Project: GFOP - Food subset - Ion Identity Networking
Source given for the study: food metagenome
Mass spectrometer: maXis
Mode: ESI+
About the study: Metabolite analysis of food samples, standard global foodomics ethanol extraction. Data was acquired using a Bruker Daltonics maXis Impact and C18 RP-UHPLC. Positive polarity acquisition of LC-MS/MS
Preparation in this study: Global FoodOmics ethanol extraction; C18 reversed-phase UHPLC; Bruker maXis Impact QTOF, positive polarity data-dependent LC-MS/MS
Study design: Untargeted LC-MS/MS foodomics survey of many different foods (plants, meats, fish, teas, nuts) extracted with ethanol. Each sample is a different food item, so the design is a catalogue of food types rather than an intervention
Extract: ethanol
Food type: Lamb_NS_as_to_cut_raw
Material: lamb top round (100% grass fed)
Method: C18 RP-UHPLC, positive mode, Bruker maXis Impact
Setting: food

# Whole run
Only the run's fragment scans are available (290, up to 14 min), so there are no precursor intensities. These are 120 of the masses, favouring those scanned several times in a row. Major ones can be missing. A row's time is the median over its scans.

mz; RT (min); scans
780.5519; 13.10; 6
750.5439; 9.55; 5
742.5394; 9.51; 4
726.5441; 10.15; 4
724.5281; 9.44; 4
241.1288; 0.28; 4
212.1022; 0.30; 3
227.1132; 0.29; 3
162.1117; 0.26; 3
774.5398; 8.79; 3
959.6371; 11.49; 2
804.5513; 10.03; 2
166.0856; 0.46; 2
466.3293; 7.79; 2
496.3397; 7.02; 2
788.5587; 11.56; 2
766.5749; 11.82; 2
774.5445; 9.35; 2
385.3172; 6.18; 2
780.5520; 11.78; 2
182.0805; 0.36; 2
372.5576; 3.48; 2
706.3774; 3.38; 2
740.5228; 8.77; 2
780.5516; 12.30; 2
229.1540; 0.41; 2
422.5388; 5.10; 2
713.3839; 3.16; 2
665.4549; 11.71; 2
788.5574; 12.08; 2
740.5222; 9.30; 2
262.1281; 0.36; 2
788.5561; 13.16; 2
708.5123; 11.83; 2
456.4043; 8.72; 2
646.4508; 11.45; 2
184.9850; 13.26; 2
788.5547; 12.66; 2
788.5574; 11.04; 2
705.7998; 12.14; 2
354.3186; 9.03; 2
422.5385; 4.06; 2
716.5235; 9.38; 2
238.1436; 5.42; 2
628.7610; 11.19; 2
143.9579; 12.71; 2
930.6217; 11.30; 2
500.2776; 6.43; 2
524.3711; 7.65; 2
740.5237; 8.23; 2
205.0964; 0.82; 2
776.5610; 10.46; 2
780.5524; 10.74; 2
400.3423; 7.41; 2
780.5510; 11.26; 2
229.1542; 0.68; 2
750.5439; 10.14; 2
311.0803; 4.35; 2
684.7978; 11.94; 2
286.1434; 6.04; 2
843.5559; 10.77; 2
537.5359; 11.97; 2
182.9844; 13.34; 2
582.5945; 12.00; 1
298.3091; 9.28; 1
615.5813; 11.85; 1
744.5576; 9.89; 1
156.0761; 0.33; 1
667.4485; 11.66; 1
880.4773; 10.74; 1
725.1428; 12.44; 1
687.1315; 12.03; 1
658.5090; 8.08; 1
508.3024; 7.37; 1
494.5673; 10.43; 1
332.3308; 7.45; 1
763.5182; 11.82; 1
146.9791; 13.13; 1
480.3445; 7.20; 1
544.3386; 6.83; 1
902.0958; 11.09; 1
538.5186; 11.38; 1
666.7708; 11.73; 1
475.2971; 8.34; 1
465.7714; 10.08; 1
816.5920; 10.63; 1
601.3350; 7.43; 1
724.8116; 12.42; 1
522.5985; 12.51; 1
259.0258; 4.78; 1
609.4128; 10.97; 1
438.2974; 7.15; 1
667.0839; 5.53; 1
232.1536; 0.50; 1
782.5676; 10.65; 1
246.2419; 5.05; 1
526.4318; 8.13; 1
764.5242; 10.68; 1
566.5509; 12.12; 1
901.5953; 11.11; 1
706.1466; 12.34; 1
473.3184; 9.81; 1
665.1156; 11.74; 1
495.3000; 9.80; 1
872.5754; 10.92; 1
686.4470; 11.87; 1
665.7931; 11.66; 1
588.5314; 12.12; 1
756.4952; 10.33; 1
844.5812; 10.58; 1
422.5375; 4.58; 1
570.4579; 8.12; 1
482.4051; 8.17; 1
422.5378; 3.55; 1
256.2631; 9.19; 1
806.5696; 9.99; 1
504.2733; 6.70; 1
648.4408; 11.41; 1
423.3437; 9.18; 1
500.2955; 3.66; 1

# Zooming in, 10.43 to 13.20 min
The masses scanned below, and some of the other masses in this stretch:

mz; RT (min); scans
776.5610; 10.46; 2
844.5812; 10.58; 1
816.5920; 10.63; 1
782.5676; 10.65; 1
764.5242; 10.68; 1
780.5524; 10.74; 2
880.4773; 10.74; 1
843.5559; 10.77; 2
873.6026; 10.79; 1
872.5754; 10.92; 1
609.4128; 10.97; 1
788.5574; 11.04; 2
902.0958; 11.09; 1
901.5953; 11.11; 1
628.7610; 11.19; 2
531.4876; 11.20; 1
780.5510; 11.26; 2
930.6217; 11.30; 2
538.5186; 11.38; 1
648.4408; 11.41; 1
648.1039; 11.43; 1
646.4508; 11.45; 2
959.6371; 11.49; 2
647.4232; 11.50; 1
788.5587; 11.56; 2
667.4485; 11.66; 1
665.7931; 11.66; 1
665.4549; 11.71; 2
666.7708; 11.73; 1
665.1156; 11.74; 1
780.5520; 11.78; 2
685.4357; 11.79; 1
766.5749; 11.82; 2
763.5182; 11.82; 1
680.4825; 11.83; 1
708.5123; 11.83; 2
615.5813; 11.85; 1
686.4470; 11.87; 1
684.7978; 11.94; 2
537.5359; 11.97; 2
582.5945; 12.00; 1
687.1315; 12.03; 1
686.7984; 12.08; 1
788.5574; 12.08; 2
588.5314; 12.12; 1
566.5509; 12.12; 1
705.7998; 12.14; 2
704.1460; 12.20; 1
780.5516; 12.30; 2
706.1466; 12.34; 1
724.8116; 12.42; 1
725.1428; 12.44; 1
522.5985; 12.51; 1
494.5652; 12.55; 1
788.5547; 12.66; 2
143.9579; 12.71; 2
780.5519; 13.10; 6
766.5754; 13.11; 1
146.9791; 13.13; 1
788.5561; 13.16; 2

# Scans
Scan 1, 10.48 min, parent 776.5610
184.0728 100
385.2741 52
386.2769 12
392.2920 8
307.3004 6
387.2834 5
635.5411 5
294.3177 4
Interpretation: Ion formula C45H79NO7P+; adduct and structure open. Estimated probability 1.00. Likely class: Glycerophospholipids.
Peaks:
184.0728 = C5H15NO4P+
307.3004 = C21H39O+
635.5411 = C43H71O3+

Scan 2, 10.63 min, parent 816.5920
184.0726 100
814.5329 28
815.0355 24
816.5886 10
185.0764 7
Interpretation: ether phosphatidylcholine; PC O-40:8; C48H82NO7P; [M+H]+.
Peaks:
184.0726 = C5H15NO4P+
816.5886 = C48H83NO7P+ precursor

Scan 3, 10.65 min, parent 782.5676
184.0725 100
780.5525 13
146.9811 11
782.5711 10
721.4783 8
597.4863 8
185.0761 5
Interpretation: Best ion formula, uncertain: C44H81NO8P+. Estimated probability 0.70. Likely class: Glycerophospholipids.
Peaks:
184.0725 = C5H15NO4P+
782.5711 = C44H81NO8P+ precursor

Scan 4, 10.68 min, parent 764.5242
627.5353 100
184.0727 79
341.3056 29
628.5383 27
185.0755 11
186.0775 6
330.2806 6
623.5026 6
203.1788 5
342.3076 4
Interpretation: Best ion formula, uncertain: C43H75NO8P+. Estimated probability 0.81. Likely class: Glycerophospholipids.
Peaks:
184.0727 = C5H15NO4P+
203.1788 = C15H23+
623.5026 = C41H67O4+
627.5353 = C41H71O4+

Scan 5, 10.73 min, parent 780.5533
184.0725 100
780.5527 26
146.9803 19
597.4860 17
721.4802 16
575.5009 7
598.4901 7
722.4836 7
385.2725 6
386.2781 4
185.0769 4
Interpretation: Best ion formula, uncertain: C42H80NNaO8P+. Estimated probability 0.62. Likely class: Glycerophospholipids.
Peaks:
146.9803 = C2H5NaO4P+
721.4802 = C39H71NaO8P+
780.5527 = C42H80NNaO8P+ precursor

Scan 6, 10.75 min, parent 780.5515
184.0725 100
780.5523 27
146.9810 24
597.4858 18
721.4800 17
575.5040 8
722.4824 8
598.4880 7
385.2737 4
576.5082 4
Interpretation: Best ion formula, uncertain: C42H80NNaO8P+. Estimated probability 0.62. Likely class: Glycerophospholipids.
Peaks:
146.9810 = C2H5NaO4P+
385.2737 = C25H37O3+
721.4800 = C39H71NaO8P+
780.5523 = C42H80NNaO8P+ precursor

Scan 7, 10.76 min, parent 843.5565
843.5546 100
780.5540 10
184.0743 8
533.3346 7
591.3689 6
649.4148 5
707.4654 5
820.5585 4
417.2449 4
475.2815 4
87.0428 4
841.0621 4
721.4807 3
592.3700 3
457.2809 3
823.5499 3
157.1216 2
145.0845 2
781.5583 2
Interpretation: Losses from the precursor: HF to 823.5499. Fragments with one fitting formula: 87.0428 C4H7O2+.

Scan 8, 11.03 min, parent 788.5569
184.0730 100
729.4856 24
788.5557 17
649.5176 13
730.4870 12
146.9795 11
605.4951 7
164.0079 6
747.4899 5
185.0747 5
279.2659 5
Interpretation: Best ion formula, uncertain: C44H80NNaO7P+. Estimated probability 0.58. Likely class: Glycerophospholipids.
Peaks:
164.0079 = C2H8NNaO4P+
788.5557 = C44H80NNaO7P+ precursor

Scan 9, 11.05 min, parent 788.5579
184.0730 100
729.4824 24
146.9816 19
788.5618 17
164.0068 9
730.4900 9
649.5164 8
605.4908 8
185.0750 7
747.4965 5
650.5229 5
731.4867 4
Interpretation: Best ion formula, uncertain: C44H80NNaO7P+. Estimated probability 0.58. Likely class: Glycerophospholipids.
Peaks:
146.9816 = C2H5NaO4P+
164.0068 = C2H8NNaO4P+
729.4824 = C41H71NaO7P+
788.5618 = C44H80NNaO7P+ precursor

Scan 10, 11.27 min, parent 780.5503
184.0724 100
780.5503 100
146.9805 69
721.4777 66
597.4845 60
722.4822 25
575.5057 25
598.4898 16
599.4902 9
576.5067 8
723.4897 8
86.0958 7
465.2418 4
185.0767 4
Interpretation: Best ion formula, uncertain: C42H80NNaO8P+. Estimated probability 0.62. Likely class: Glycerophospholipids.
Peaks:
86.0958 = C5H12N+
146.9805 = C2H5NaO4P+
721.4777 = C39H71NaO8P+
723.4897 = C39H73NaO8P+
780.5503 = C42H80NNaO8P+ precursor

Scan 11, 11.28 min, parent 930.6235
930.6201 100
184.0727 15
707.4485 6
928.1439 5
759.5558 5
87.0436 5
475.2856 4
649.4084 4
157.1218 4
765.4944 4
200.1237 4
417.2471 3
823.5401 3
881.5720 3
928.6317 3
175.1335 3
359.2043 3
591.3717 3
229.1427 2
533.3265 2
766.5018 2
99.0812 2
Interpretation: Fragments with one fitting formula: 99.0812 C6H11O+, 87.0436 C4H7O2+.

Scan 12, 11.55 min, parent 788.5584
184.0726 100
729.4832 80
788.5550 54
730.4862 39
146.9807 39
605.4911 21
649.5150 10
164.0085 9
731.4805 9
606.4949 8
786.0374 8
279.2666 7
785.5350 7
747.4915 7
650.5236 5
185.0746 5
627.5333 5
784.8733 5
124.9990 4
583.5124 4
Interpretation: Best ion formula, uncertain: C44H80NNaO7P+. Estimated probability 0.58. Likely class: Glycerophospholipids.
Peaks:
146.9807 = C2H5NaO4P+
583.5124 = C34H73NaO3P+
729.4832 = C41H71NaO7P+

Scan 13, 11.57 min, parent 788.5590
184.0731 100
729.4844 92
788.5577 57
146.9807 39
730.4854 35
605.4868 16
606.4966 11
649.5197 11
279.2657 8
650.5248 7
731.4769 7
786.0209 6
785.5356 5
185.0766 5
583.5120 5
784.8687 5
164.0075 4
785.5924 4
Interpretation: Best ion formula, uncertain: C44H80NNaO7P+. Estimated probability 0.58. Likely class: Glycerophospholipids.
Peaks:
146.9807 = C2H5NaO4P+
164.0075 = C2H8NNaO4P+
583.5120 = C34H73NaO3P+
649.5197 = C43H69O4+
729.4844 = C41H71NaO7P+

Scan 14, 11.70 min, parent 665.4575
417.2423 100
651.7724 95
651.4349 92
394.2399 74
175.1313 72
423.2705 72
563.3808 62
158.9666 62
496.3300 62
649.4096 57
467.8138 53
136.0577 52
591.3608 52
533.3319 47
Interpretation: Best ion formula, uncertain: C42H64O4P+. What was isolated is the M+2 isotope of that ion.

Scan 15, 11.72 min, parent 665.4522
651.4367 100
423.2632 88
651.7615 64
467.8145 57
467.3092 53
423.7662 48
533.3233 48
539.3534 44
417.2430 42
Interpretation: Best ion formula, uncertain: C42H64O4P+. What was isolated is the M+2 isotope of that ion.

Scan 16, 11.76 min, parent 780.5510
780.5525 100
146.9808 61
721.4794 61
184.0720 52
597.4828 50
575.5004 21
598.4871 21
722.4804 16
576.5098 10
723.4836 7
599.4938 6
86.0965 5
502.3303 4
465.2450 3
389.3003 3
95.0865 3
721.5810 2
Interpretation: Tentatively the lipid PC 34:2 (C42H80NO8P, [M+Na]+). Estimated probability 0.61.
Peaks:
86.0965 = C5H12N+
146.9808 = C2H5NaO4P+
721.4794 = C39H71NaO8P+
780.5525 = C42H80NNaO8P+ precursor

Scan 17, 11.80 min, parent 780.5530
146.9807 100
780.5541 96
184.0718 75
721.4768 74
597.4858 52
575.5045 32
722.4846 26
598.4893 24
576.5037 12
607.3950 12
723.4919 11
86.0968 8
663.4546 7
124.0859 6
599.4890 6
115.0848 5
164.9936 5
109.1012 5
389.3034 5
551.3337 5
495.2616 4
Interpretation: Ion C42H80NNaO8P+, likely [M+Na]+ of C42H80NO8P; structure open. Estimated probability 0.94. Likely class: Glycerophospholipids.
Peaks:
86.0968 = C5H12N+
109.1012 = C8H13+
146.9807 = C2H5NaO4P+
721.4768 = C39H71NaO8P+
723.4919 = C39H73NaO8P+
780.5541 = C42H80NNaO8P+ precursor

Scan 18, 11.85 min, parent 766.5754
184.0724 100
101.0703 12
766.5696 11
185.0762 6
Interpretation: ether phosphatidylcholine; PC O-36:5; C44H80NO7P; [M+H]+. Sum composition; the individual chains are not resolved.
Peaks:
184.0724 = C5H15NO4P+
766.5696 = C44H81NO7P+ precursor

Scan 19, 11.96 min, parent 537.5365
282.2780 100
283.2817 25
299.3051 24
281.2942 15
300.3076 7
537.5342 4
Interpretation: Tentatively N-[2-(hexadecanoylamino)ethyl]hexadecanamide, CCCCCCCCCCCCCCCC(=O)NCCNC(=O)CCCCCCCCCCCCCCC or a related isomer (C34H68N2O2, [M+H]+). Estimated probability 0.68. Likely class: Fatty Acyls.
Peaks:
281.2942 = C18H37N2+
282.2780 = C18H36NO+
299.3051 = C18H39N2O+
537.5342 = C34H69N2O2+ precursor

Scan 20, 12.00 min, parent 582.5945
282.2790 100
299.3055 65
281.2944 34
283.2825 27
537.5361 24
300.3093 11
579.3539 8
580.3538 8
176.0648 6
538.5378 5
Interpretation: Likely N-[2-(hexadecanoylamino)ethyl]octadecanamide, CCCCCCCCCCCCCCCCCC(=O)NCCNC(=O)CCCCCCCCCCCCCCC or a close isomer (C36H72N2O2, [M+NH4]+). Estimated probability 0.71.
Peaks:
281.2944 = C18H37N2+
282.2790 = C18H36NO+
299.3055 = C18H39N2O+
537.5361 = C34H69N2O2+

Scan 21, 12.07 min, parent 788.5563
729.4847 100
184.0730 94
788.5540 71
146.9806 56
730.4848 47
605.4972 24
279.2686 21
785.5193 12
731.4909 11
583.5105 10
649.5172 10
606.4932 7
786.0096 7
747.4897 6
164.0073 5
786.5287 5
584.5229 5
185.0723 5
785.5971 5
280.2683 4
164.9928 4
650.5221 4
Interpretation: Best ion formula, uncertain: C44H80NNaO7P+. Estimated probability 0.58. Likely class: Glycerophospholipids.
Peaks:
146.9806 = C2H5NaO4P+
164.0073 = C2H8NNaO4P+
279.2686 = C19H35O+
605.4972 = C36H71NaO3P+
729.4847 = C41H71NaO7P+
788.5540 = C44H80NNaO7P+ precursor

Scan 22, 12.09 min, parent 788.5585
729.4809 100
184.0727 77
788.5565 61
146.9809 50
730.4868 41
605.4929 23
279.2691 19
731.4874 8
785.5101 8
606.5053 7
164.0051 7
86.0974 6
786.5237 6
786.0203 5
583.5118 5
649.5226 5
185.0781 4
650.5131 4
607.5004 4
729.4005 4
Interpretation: Best ion formula, uncertain: C44H80NNaO7P+. Estimated probability 0.58. Likely class: Glycerophospholipids.
Peaks:
146.9809 = C2H5NaO4P+
279.2691 = C19H35O+
583.5118 = C34H73NaO3P+
605.4929 = C41H65O3+
649.5226 = C38H75NaO4P+
729.4809 = C41H71NaO7P+
788.5565 = C44H80NNaO7P+ precursor

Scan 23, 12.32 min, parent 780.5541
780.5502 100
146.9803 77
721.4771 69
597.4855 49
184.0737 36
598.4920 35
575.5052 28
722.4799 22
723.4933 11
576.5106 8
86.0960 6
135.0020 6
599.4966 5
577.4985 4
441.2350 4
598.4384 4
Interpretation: Ion C42H80NNaO8P+, likely [M+Na]+ of C42H80NO8P; structure open. Estimated probability 0.94. Likely class: Glycerophospholipids.
Peaks:
86.0960 = C5H12N+
146.9803 = C2H5NaO4P+
721.4771 = C39H71NaO8P+
723.4933 = C39H73NaO8P+
780.5502 = C42H80NNaO8P+ precursor

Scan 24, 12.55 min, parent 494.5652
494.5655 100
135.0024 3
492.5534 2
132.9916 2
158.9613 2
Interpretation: Best ion formula, uncertain: C34H72N+.

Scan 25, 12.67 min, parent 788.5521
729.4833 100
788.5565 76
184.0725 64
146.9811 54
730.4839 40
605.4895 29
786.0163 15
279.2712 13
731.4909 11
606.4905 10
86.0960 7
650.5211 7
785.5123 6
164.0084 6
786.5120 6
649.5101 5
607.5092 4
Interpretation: Best ion formula, uncertain: C44H80NNaO7P+. Estimated probability 0.58. Likely class: Glycerophospholipids.
Peaks:
86.0960 = C5H12N+
146.9811 = C2H5NaO4P+
607.5092 = C41H67O3+
729.4833 = C41H71NaO7P+
731.4909 = C41H73NaO7P+
788.5565 = C44H80NNaO7P+ precursor

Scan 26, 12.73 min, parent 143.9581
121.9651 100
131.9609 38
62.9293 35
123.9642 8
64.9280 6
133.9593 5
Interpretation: Reads as inorganic or metal-containing ion. Estimated probability 0.80.

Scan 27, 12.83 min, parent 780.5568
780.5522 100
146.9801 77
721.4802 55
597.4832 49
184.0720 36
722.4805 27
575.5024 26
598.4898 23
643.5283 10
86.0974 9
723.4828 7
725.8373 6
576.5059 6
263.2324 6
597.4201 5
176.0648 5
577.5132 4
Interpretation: Best ion formula, uncertain: C44H79NO8P+. Estimated probability 0.58. Likely class: Glycerophospholipids.
Peaks:
184.0720 = C5H15NO4P+
575.5024 = C37H67O4+
577.5132 = C37H69O4+
598.4898 = C35H69NO4P+
643.5283 = C41H71O5+
721.4802 = C41H70O8P+
780.5522 = C44H79NO8P+ precursor

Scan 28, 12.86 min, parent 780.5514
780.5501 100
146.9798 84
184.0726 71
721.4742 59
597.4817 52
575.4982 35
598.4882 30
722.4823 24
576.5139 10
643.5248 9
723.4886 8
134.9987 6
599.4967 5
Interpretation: Tentatively the lipid PC 34:2 (C42H80NO8P, [M+Na]+). Estimated probability 0.61.
Peaks:
146.9798 = C2H5NaO4P+
721.4742 = C39H71NaO8P+
780.5501 = C42H80NNaO8P+ precursor

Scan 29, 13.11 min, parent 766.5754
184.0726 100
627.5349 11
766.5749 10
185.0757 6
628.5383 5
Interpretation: Level 3: PC O-36:5 | C44H80NO7P | [M+H]+. Only the total of carbons and double bonds is known.
Peaks:
184.0726 = C5H15NO4P+
627.5349 = C41H71O4+
766.5749 = C44H81NO7P+ precursor

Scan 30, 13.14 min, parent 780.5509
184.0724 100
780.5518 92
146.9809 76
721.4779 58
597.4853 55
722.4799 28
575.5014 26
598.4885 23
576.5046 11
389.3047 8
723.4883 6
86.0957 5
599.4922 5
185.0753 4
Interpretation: Best ion formula, uncertain: C42H80NNaO8P+. Estimated probability 0.62. Likely class: Glycerophospholipids.
Peaks:
86.0957 = C5H12N+
146.9809 = C2H5NaO4P+
389.3047 = C25H41O3+
721.4779 = C39H71NaO8P+
723.4883 = C39H73NaO8P+
780.5518 = C42H80NNaO8P+ precursor

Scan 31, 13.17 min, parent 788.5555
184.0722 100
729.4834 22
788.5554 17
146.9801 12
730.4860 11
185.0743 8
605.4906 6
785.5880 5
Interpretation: Elutes with scan 29, and the two masses fit one molecule, C44H80NO7P, as [M+H]+ there and [M+Na]+ here. That would make the ion C44H80NNaO7P+.
Peaks:
146.9801 = C2H5NaO4P+
729.4834 = C41H71NaO7P+
788.5554 = C44H80NNaO7P+ precursor

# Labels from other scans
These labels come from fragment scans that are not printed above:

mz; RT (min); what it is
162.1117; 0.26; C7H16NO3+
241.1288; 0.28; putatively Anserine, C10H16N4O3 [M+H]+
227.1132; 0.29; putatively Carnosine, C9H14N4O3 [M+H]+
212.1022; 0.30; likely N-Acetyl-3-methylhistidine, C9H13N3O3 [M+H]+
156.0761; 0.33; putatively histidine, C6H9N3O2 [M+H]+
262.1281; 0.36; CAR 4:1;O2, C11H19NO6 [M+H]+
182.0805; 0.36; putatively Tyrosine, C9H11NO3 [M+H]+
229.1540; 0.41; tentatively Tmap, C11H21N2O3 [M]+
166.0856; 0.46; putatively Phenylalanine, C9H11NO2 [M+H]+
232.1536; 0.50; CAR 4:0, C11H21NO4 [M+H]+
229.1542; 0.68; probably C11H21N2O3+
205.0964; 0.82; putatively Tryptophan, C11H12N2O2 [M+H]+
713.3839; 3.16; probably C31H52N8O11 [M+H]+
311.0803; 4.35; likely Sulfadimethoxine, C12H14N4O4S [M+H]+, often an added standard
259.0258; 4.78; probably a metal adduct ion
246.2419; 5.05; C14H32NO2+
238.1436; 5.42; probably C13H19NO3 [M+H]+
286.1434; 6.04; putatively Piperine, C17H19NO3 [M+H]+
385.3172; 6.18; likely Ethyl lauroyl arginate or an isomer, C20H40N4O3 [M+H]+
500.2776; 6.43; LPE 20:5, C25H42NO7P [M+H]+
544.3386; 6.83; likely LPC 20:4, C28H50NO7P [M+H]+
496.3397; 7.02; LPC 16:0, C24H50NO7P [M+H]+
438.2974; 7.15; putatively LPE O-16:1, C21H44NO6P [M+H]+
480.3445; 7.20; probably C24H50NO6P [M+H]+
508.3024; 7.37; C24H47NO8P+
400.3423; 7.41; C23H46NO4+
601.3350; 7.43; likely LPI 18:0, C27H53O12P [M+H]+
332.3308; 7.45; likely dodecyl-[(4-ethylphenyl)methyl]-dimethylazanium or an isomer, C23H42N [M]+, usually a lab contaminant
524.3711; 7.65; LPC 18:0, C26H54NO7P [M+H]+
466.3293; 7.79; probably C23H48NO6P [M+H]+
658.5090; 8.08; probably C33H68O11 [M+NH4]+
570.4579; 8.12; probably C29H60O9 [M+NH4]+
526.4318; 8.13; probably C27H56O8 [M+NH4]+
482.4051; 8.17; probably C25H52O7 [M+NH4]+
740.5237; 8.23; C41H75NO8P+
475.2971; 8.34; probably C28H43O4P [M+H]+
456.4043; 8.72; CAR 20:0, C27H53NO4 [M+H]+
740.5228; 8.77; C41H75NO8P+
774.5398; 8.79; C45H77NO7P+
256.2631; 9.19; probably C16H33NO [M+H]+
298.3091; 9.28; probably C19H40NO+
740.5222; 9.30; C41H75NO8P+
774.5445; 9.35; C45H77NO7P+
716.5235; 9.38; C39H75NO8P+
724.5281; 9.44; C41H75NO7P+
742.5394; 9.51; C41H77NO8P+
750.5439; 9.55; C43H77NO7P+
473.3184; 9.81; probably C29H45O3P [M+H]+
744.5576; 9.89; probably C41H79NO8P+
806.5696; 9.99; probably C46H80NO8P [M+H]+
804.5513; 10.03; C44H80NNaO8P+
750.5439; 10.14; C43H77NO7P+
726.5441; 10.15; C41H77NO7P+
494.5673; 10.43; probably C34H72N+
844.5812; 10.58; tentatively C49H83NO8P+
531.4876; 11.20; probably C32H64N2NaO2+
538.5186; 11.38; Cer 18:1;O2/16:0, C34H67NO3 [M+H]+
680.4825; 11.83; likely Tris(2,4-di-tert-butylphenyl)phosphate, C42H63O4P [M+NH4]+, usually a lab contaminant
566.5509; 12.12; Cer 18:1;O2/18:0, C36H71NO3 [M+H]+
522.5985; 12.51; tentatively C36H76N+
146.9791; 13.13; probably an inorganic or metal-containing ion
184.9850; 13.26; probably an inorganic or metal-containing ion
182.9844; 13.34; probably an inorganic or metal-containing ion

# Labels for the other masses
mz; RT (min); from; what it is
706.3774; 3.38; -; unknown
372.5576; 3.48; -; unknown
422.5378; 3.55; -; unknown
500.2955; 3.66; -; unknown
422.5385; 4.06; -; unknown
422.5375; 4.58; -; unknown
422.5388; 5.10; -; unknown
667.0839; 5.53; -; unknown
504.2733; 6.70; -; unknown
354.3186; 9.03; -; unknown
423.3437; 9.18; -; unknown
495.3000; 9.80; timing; probably [M+Na]+ of the molecule that gives 473.3184 (C29H45O3P)
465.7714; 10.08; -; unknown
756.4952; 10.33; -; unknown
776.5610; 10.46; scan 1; C45H79NO7P+
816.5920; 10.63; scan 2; PC O-40:8, C48H82NO7P [M+H]+
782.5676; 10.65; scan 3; tentatively C44H81NO8P+
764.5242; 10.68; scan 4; tentatively C43H75NO8P+
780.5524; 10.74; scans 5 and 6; tentatively C42H80NNaO8P+
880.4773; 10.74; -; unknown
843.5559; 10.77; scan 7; unknown
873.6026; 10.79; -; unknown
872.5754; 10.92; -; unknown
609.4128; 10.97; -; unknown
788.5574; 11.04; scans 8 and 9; tentatively C44H80NNaO7P+
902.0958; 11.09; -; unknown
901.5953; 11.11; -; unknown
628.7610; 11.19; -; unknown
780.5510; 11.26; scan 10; tentatively C42H80NNaO8P+
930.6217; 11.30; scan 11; unknown
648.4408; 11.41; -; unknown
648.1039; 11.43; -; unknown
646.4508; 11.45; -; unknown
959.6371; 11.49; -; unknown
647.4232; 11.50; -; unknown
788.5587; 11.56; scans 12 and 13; tentatively C44H80NNaO7P+
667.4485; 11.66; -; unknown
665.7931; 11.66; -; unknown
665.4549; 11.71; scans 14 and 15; perhaps an isotope peak of C42H64O4P+
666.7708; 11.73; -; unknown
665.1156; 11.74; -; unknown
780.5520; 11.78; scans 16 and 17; tentatively PC 34:2, C42H80NO8P [M+Na]+
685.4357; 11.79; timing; probably [M+Na]+ of the molecule that gives 680.4825 (likely Tris(2,4-di-tert-butylphenyl)phosphate), usually a lab contaminant
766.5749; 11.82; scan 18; PC O-36:5, C44H80NO7P [M+H]+
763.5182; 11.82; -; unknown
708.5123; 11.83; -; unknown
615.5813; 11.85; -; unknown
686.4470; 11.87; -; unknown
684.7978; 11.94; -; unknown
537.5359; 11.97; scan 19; tentatively N-[2-(hexadecanoylamino)ethyl]hexadecanamide or an isomer, C34H68N2O2 [M+H]+, usually a lab contaminant
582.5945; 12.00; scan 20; likely N-[2-(hexadecanoylamino)ethyl]octadecanamide or an isomer, C36H72N2O2 [M+NH4]+, usually a lab contaminant
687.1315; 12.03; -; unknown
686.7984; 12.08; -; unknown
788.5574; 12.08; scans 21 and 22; tentatively C44H80NNaO7P+
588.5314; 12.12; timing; probably [M+Na]+ of the molecule that gives 566.5509 (Cer 18:1;O2/18:0)
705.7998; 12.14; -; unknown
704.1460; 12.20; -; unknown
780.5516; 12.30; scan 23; probably C42H80NO8P [M+Na]+
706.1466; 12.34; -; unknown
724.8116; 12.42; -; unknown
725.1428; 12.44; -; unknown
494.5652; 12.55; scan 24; tentatively C34H72N+
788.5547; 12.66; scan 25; tentatively C44H80NNaO7P+
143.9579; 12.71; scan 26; probably an inorganic or metal-containing ion
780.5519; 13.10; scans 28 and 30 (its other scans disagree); tentatively PC 34:2, C42H80NO8P [M+Na]+
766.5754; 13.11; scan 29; PC O-36:5, C44H80NO7P [M+H]+
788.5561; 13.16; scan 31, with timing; probably [M+Na]+ of the molecule that gives 766.5754 (PC O-36:5)

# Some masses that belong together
- At 9.81 min, 2 masses probably come from one molecule, C29H45O3P: 473.3184 [M+H]+ and 495.3000 [M+Na]+.
- At 11.83 min, 2 masses probably come from one molecule, likely Tris(2,4-di-tert-butylphenyl)phosphate (C42H63O4P), usually a lab contaminant: 680.4825 [M+NH4]+ and 685.4357 [M+Na]+.
- At 12.12 min, 2 masses probably come from one molecule, Cer 18:1;O2/18:0 (C36H71NO3): 566.5509 [M+H]+ and 588.5314 [M+Na]+.
- At 13.11 min, 2 masses probably come from one molecule, PC O-36:5 (C44H80NO7P): 766.5754 [M+H]+ and 788.5561 [M+Na]+.